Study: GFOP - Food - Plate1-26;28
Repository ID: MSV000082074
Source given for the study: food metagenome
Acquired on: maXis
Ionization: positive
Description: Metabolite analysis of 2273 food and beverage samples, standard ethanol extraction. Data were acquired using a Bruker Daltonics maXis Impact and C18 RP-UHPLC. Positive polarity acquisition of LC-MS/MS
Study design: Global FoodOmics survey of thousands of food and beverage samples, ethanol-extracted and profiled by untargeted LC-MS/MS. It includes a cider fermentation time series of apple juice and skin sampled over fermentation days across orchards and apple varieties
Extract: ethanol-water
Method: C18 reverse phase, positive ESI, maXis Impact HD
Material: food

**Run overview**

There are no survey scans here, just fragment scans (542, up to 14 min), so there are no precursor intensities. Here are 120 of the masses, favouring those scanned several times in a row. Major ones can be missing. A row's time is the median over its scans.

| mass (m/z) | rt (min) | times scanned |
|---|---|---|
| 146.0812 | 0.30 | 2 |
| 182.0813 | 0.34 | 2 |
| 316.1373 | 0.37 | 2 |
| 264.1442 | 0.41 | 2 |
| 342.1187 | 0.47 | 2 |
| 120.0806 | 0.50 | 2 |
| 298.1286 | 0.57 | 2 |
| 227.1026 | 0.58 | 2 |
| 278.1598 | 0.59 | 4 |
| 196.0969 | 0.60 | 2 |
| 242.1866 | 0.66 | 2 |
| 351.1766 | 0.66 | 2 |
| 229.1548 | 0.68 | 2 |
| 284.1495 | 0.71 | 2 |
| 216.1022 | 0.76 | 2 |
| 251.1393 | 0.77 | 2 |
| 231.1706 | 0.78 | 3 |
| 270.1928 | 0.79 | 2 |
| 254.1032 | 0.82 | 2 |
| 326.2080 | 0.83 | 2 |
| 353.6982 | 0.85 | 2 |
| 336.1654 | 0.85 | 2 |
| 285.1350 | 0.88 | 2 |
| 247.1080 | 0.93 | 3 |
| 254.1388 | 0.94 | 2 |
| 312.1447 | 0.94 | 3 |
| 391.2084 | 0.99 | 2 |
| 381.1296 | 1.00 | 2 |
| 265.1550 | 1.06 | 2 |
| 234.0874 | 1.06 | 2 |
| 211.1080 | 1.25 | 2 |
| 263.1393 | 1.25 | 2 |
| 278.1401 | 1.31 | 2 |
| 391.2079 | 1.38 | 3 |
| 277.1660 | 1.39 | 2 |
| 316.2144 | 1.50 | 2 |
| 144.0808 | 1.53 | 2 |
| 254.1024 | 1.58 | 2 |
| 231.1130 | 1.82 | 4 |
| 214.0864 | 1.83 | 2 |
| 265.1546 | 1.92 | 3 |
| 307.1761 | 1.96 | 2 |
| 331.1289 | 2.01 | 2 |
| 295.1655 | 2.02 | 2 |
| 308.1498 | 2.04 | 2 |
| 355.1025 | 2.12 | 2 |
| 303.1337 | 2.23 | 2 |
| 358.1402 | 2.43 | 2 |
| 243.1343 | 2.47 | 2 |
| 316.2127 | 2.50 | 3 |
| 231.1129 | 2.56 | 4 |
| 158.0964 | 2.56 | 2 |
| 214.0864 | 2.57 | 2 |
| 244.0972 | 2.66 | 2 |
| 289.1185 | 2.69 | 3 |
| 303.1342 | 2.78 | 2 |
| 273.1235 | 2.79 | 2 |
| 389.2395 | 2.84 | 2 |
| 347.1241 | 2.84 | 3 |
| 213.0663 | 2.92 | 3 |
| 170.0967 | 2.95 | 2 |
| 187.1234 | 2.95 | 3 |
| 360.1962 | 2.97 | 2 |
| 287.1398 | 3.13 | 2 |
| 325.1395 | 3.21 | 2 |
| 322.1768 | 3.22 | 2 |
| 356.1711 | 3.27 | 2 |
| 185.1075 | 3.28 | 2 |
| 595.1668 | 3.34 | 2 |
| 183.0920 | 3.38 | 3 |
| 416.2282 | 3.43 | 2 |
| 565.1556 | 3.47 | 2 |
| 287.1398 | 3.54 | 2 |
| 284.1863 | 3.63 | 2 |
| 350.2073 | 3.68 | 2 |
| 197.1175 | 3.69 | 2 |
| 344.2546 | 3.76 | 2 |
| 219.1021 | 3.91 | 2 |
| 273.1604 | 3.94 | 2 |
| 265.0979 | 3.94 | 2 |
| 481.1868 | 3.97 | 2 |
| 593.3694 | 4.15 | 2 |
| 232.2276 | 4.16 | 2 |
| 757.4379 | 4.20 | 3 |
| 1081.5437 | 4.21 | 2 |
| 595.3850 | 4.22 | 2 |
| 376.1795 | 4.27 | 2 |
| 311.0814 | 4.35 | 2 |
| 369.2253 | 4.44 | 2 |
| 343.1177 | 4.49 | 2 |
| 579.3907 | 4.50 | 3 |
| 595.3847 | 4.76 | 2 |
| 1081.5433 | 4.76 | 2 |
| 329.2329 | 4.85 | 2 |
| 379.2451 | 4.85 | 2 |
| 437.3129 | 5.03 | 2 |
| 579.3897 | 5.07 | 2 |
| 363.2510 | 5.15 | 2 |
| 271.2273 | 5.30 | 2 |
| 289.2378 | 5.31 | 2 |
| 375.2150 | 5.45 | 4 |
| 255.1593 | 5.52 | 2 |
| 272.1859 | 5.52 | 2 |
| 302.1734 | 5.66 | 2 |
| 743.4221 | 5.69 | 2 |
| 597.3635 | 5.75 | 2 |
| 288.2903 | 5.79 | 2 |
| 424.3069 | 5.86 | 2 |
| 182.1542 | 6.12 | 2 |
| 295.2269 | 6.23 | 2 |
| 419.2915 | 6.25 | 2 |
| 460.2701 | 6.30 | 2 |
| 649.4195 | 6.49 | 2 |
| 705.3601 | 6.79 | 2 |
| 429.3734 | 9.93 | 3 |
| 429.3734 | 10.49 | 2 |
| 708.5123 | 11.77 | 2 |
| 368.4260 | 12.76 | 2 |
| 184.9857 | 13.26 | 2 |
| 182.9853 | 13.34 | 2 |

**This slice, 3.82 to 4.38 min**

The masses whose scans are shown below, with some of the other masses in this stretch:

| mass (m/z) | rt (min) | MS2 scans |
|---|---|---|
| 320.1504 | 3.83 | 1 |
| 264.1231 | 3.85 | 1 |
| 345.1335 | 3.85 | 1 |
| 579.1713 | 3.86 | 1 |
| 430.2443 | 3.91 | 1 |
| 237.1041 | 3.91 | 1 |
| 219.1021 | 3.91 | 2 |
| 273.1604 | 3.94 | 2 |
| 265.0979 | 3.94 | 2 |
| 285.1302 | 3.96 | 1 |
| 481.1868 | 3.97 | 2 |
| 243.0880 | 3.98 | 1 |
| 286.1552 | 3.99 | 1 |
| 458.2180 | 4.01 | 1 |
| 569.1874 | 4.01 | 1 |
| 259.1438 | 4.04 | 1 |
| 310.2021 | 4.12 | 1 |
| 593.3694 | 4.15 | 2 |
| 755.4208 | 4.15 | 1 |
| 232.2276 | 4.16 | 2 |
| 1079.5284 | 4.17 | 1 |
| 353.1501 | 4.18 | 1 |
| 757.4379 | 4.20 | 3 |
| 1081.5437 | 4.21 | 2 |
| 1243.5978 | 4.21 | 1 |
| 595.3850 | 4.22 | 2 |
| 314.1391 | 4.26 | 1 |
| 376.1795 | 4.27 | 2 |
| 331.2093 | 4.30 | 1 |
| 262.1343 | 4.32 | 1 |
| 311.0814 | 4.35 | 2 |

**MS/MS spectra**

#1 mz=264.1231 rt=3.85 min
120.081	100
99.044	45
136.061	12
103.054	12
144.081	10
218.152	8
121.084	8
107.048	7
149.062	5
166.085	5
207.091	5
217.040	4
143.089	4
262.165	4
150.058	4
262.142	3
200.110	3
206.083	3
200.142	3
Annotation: C14H18NO4+; most likely C14H17NO4 as [M+H]+. No structure assigned.
Structure candidates for C14H17NO4 [M+H]+, most likely first:
2-(4-oxopentanoylamino)-3-phenylpropanoic acid, CC(=O)CCC(=O)NC(Cc1ccccc1)C(=O)O 0.20
2-(5-oxopentanoylamino)-3-phenylpropanoic acid, O=CCCCC(=O)NC(Cc1ccccc1)C(=O)O 0.19
something else 0.61
Annotated peaks:
99.044: C5H7O2+
103.054: C8H7+
107.048: C7H7O+
120.081: C8H10N+
136.061: C4H10NO4+
144.081: C10H10N+

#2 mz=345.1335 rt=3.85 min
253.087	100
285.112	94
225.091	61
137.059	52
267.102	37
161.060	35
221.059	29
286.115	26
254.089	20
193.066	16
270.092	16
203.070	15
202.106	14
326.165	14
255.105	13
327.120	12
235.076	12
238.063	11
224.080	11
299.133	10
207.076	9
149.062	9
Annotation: Ion formula C19H21O6+; adduct and structure open.
Annotated peaks:
161.060: C10H9O2+
193.066: C14H9O+
203.070: C12H11O3+
225.091: C15H13O2+
235.076: C16H11O2+
238.063: C15H10O3+•
253.087: C16H13O3+
267.102: C17H15O3+
285.112: C17H17O4+

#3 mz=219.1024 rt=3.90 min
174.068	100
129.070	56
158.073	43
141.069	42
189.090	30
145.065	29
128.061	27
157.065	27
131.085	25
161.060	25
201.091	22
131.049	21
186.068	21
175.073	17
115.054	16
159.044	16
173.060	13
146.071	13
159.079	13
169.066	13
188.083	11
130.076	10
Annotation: Ion formula C13H15O3+; adduct and structure open.
Annotated peaks:
115.054: C9H7+
128.061: C10H8+•
129.070: C10H9+
131.049: C9H7O+
131.085: C10H11+
141.069: C11H9+
145.065: C10H9O+
157.065: C11H9O+
158.073: C11H10O+•
159.044: C10H7O2+
161.060: C10H9O2+
169.066: C12H9O+
173.060: C11H9O2+
174.068: C11H10O2+•
186.068: C12H10O2+•
188.083: C12H12O2+•
201.091: C13H13O2+

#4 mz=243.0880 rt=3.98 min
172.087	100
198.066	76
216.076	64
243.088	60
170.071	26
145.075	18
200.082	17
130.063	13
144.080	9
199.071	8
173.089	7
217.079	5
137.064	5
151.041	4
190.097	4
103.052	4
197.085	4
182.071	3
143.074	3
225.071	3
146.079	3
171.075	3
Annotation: Neutral formula C12H10N4O2 ([M+H]+); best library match lumichrome, SMILES Cc1cc2nc3nc(O)nc(O)c3nc2cc1C.
Annotated peaks:
145.075: C9H9N2+
170.071: C10H8N3+
172.087: C10H10N3+
182.071: C11H8N3+
198.066: C11H8N3O+
200.082: C11H10N3O+
243.088: C12H11N4O2+ (precursor)

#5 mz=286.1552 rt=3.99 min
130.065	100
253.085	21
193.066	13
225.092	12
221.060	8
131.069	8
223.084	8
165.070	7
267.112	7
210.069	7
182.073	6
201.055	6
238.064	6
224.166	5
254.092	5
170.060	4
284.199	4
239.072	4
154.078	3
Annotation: C16H20N3O2+; most likely C16H19N3O2 as [M+H]+. No structure assigned.
Annotated peaks:
130.065: C9H8N+
165.070: C13H9+
170.060: C11H8NO+
225.092: C15H13O2+

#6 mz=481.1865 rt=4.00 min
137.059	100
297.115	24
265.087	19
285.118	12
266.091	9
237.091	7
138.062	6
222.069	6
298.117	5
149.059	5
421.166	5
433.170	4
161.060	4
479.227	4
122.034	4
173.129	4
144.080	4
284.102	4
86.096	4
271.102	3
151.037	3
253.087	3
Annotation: Tentative composition C27H29O8+. A better scan would help confirm this.
Annotated peaks:
161.060: C10H9O2+
237.091: C16H13O2+
265.087: C17H13O3+
421.166: C25H25O6+

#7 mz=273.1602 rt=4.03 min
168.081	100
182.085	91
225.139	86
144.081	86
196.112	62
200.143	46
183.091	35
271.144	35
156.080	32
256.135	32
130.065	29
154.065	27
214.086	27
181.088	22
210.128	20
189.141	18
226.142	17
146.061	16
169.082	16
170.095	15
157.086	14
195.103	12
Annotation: C16H21N2O2+; most likely C16H20N2O2 as [M+H]+. No structure assigned.
Structure candidates for C16H20N2O2 [M+H]+, most likely first:
CC(C)CC1NC(C(=O)O)Cc2c1[nH]c1ccccc21 0.25
CCCCC1NC(C(=O)O)Cc2c1[nH]c1ccccc21 0.06
CC(C)=CCc1[nH]c2ccccc2c1CC(N)C(=O)O 0.04
something else 0.65
Annotated peaks:
130.065: C9H8N+
144.081: C10H10N+
146.061: C9H8NO+
154.065: C11H8N+
156.080: C11H10N+
168.081: C12H10N+
182.085: C12H10N2+•
196.112: C14H14N+
200.143: C14H18N+
210.128: C15H16N+
214.086: C13H12NO2+
225.139: C15H17N2+

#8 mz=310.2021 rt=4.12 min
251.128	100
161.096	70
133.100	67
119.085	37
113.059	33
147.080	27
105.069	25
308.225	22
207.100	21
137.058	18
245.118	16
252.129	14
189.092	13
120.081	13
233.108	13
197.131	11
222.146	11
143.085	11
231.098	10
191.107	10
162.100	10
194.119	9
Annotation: Ion formula C17H28NO4+; adduct and structure open.
Annotated peaks:
105.069: C8H9+
113.059: C6H9O2+
119.085: C9H11+
120.081: C8H10N+
133.100: C10H13+
143.085: C11H11+
147.080: C10H11O+
161.096: C11H13O+
191.107: C12H15O2+
251.128: C14H19O4+

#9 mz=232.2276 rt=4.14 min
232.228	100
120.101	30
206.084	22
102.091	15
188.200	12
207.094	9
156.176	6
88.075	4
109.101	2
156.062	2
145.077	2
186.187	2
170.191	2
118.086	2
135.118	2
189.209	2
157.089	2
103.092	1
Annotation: By mass alone: 170.191 C11H24N+, 120.101 C5H14NO2+, 118.086 C5H12NO2+, 102.091 C5H12NO+. No formula scored well. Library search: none.

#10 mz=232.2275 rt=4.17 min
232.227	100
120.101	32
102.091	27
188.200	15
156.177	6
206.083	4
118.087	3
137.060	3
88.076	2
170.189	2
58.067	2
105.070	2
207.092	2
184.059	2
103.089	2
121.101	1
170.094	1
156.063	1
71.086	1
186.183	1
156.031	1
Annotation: C13H30NO2+; most likely C13H30NO2 as [M]+. No structure assigned.
Structure candidates for C13H30NO2 [M]+, most likely first:
bis(2-hydroxyethyl)-methyl-octylazanium, CCCCCCCC[N+](C)(CCO)CCO 0.42
something else 0.58
Annotated peaks:
71.086: C5H11+
88.076: C4H10NO+
102.091: C5H12NO+
118.087: C5H12NO2+
120.101: C5H14NO2+
121.101: C9H13+
188.200: C11H26NO+
232.227: C13H30NO2+ (precursor)

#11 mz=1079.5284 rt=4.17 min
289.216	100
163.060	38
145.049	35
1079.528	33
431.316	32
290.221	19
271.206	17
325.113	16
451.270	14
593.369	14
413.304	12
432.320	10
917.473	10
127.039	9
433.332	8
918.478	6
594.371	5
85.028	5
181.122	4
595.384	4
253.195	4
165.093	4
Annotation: Ion formula C51H83O24+; adduct and structure open.
Structure candidates for C51H84O25 [M+H-H2O]+, most likely first:
C=C(CCC1(O)OC2CC3C4CCC5CC(OC6OC(CO)C(OC7OC(CO)C(O)C(O)C7OC7OC(CO)C(O)C(O)C7O)C(O)C6O)C(O)CC5(C)C4CCC3(C)C2C1C)COC1OC(CO)C(O)C(O)C1O 0.08
C=C(CCC1(O)OC2CC3C4CCC5CC(OC6OC(CO)C(OC7OC(CO)C(O)C(O)C7OC7OC(CO)C(O)C(O)C7O)C(O)C6O)CCC5(C)C4CC(O)C3(C)C2C1C)COC1OC(CO)C(O)C(O)C1O 0.06
something else 0.86
Annotated peaks:
85.028: C4H5O2+
127.039: C6H7O3+
145.049: C6H9O4+
163.060: C6H11O5+
181.122: C11H17O2+
253.195: C19H25+
271.206: C19H27O+
289.216: C19H29O2+
325.113: C12H21O10+
413.304: C27H41O3+
431.316: C27H43O4+
433.332: C27H45O4+
451.270: C25H39O7+
595.384: C33H55O9+
917.473: C45H73O19+
1079.528: C51H83O24+ (precursor)

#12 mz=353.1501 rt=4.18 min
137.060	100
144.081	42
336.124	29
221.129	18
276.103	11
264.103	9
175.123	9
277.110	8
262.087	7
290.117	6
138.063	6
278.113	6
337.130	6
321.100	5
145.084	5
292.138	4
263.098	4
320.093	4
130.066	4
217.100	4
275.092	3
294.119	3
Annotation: Tentative composition C20H21N2O4+.
Annotated peaks:
144.081: C10H10N+
175.123: C11H15N2+
221.129: C12H17N2O2+
262.087: C17H12NO2+
276.103: C18H14NO2+
290.117: C19H16NO2+
336.124: C20H18NO4+

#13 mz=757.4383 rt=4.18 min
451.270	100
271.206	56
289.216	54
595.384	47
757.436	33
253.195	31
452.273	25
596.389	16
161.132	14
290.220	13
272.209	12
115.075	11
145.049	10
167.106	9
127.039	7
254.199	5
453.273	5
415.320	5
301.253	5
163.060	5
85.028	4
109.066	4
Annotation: Tentatively CC1CCC2(OC1)OC1CC3C4CC(OC5OC(CO)C(OC6OC(CO)C(O)C(O)C6O)C(O)C5O)C5CC(O)CCC5(C)C4CCC3(C)C1C2C or a related isomer (C39H64O14, [M+H]+).
Annotated peaks:
85.028: C4H5O2+
115.075: C6H11O2+
127.039: C6H7O3+
145.049: C6H9O4+
161.132: C12H17+
163.060: C6H11O5+
167.106: C10H15O2+
253.195: C19H25+
271.206: C19H27O+
289.216: C19H29O2+
301.253: C21H33O+
415.320: C27H43O3+
451.270: C25H39O7+
595.384: C33H55O9+
757.436: C39H65O14+ (precursor)

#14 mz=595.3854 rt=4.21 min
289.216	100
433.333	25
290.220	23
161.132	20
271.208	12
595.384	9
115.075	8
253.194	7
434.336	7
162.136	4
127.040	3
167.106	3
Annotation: C33H55O9+; most likely C33H54O9 as [M+H]+. No structure assigned. Likely class: Steroids and steroid derivatives.
Annotated peaks:
115.075: C6H11O2+
161.132: C12H17+
289.216: C19H29O2+
595.384: C33H55O9+ (precursor)

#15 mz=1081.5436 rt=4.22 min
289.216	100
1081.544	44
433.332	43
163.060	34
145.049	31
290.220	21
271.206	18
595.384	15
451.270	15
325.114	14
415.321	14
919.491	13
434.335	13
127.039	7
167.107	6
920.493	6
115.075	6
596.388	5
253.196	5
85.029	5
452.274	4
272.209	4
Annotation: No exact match. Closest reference: Tomatoside A, CC(CCC1(O)OC2CC3C4CCC5CC(OC6OC(CO)C(OC7OC(CO)C(O)C(O)C7OC7OC(CO)C(O)C(O)C7O)C(O)C6O)CCC5(C)C4CCC3(C)C2C1C)COC1OC(CO)C(O)C(O)C1O ([M+H-H2O]+ 1065.5476), shifted by +15.9949 (+O). That gives C51H85O24+. The scaffold is a hypothesis.
Annotated peaks:
115.075: C6H11O2+
145.049: C6H9O4+
163.060: C6H11O5+
167.107: C10H15O2+
289.216: C19H29O2+
325.114: C12H21O10+
433.332: C27H45O4+
451.270: C25H39O7+
595.384: C33H55O9+
1081.544: C51H85O24+ (precursor)

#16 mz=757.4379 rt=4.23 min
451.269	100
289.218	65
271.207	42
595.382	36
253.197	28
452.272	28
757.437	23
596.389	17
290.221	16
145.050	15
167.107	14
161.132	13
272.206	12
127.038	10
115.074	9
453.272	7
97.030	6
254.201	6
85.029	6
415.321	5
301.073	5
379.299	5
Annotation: Tentatively CC1CCC2(OC1)OC1CC3C4CC(OC5OC(CO)C(OC6OC(CO)C(O)C(O)C6O)C(O)C5O)C5CC(O)CCC5(C)C4CCC3(C)C1C2C or a related isomer (C39H64O14, [M+H]+).

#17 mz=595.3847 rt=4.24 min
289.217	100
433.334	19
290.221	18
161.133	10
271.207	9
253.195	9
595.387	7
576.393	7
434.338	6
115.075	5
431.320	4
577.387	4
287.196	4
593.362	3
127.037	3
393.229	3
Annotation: C33H55O9+; most likely C33H54O9 as [M+H]+. No structure assigned. A better scan would help confirm this.
Annotated peaks:
115.075: C6H11O2+
161.133: C12H17+
253.195: C19H25+
271.207: C19H27O+
289.217: C19H29O2+
595.387: C33H55O9+ (precursor)

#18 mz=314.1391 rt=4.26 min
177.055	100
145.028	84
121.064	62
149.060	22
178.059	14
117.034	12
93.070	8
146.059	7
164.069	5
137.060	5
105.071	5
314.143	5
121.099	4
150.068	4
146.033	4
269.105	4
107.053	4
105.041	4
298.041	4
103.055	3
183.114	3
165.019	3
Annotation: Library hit: feruloyltyramine; C18H19NO4; [M+H]+; COc1cc(C=CC(=O)NCCc2ccc(O)cc2)ccc1O.
Annotated peaks:
93.070: C7H9+
117.034: C8H5O+
121.064: C8H9O+
145.028: C9H5O2+
149.060: C9H9O2+
177.055: C10H9O3+ feruloyl acylium

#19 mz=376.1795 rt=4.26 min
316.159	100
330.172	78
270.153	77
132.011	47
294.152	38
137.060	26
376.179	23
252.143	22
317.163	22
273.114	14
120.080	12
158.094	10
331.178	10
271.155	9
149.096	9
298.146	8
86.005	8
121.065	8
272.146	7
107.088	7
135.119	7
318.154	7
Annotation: Losses from the precursor: C2H4O2 to 316.159. By mass alone: 149.096 C10H13O+, 121.065 C8H9O+. No formula scored well. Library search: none.

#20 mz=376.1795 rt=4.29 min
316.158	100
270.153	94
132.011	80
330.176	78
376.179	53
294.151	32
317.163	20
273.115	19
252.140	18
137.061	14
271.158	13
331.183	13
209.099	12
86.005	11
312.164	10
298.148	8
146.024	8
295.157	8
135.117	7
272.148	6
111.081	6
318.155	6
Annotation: Losses from the precursor: C2H4O2 to 316.158, CH2O2 + H2O to 312.164. By mass alone: 135.117 C10H15+, 111.081 C7H11O+. Candidate ion formulas, none certain: C17H30NO6S+, score 0.36. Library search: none.

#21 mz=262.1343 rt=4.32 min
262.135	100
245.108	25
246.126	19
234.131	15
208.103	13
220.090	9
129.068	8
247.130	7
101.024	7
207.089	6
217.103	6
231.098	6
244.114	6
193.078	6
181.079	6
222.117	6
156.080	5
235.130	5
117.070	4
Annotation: Losses from the precursor: NH3 to 245.108, 3 H2O to 208.103. By mass alone: 117.070 C9H9+. No formula scored well. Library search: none.

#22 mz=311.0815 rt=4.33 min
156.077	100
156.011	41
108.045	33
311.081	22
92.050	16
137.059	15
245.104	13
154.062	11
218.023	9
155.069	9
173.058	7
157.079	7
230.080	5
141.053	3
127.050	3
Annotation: [M+H]+ of C12H14N4O4S, probably Sulfadimethoxine, COc1cc(NS(=O)(=O)c2ccc(N)cc2)nc(OC)n1.
Structure candidates for C12H14N4O4S [M+H]+, most likely first:
Sulfadimethoxine, COc1cc(NS(=O)(=O)c2ccc(N)cc2)nc(OC)n1 0.78
sulphamoprine, COc1cc(OC)nc(NS(=O)(=O)c2ccc(N)cc2)n1 0.09
Sulfadoxine, COc1ncnc(NS(=O)(=O)c2ccc(N)cc2)c1OC 0.05
something else 0.08
Annotated peaks:
92.050: C6H6N+
108.045: C6H6NO+
154.062: C6H8N3O2+
156.011: C6H6NO2S+
156.077: C6H10N3O2+
218.023: C6H8N3O4S+
245.104: C12H13N4O2+
311.081: C12H15N4O4S+ (precursor)

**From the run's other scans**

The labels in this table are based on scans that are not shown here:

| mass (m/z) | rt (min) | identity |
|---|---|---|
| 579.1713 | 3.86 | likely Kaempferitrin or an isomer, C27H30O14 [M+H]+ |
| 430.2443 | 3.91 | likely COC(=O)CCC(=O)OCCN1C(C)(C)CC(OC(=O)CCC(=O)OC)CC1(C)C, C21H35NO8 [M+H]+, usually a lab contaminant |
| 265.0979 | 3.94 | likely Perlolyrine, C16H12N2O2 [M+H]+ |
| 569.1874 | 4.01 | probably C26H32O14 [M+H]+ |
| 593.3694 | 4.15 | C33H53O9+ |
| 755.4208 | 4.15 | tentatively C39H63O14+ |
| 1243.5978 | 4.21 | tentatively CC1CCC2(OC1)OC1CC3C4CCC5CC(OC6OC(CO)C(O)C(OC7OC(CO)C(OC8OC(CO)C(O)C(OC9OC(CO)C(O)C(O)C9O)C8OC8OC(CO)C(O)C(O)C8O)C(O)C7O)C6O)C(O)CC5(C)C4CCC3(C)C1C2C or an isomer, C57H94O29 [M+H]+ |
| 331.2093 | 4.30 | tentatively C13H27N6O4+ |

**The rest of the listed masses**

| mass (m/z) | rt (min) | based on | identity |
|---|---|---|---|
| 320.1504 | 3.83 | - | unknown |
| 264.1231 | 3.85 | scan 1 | probably C14H17NO4 [M+H]+ |
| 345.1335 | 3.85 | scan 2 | C19H21O6+ |
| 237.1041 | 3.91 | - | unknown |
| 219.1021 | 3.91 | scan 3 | C13H15O3+ |
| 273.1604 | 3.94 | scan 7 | probably C16H20N2O2 [M+H]+ |
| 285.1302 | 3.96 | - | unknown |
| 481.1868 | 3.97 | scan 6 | tentatively C27H29O8+ |
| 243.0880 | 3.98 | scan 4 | putatively lumichrome, C12H10N4O2 [M+H]+ |
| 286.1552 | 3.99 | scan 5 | probably C16H19N3O2 [M+H]+ |
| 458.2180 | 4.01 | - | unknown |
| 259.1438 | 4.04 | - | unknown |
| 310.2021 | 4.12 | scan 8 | C17H28NO4+ |
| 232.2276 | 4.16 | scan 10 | probably C13H30NO2 [M]+ |
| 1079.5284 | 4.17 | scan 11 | C51H83O24+ |
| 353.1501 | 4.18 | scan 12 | tentatively C20H21N2O4+ |
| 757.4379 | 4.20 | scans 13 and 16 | tentatively CC1CCC2(OC1)OC1CC3C4CC(OC5OC(CO)C(OC6OC(CO)C(O)C(O)C6O)C(O)C5O)C5CC(O)CCC5(C)C4CCC3(C)C1C2C or an isomer, C39H64O14 [M+H]+ |
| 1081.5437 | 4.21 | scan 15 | C51H85O24+ |
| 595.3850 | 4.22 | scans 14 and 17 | probably C33H54O9 [M+H]+ |
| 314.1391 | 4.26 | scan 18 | putatively feruloyltyramine, C18H19NO4 [M+H]+ |
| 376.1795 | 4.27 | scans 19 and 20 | unknown |
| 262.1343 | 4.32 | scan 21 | unknown |
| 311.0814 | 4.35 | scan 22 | likely Sulfadimethoxine, C12H14N4O4S [M+H]+, often an added standard |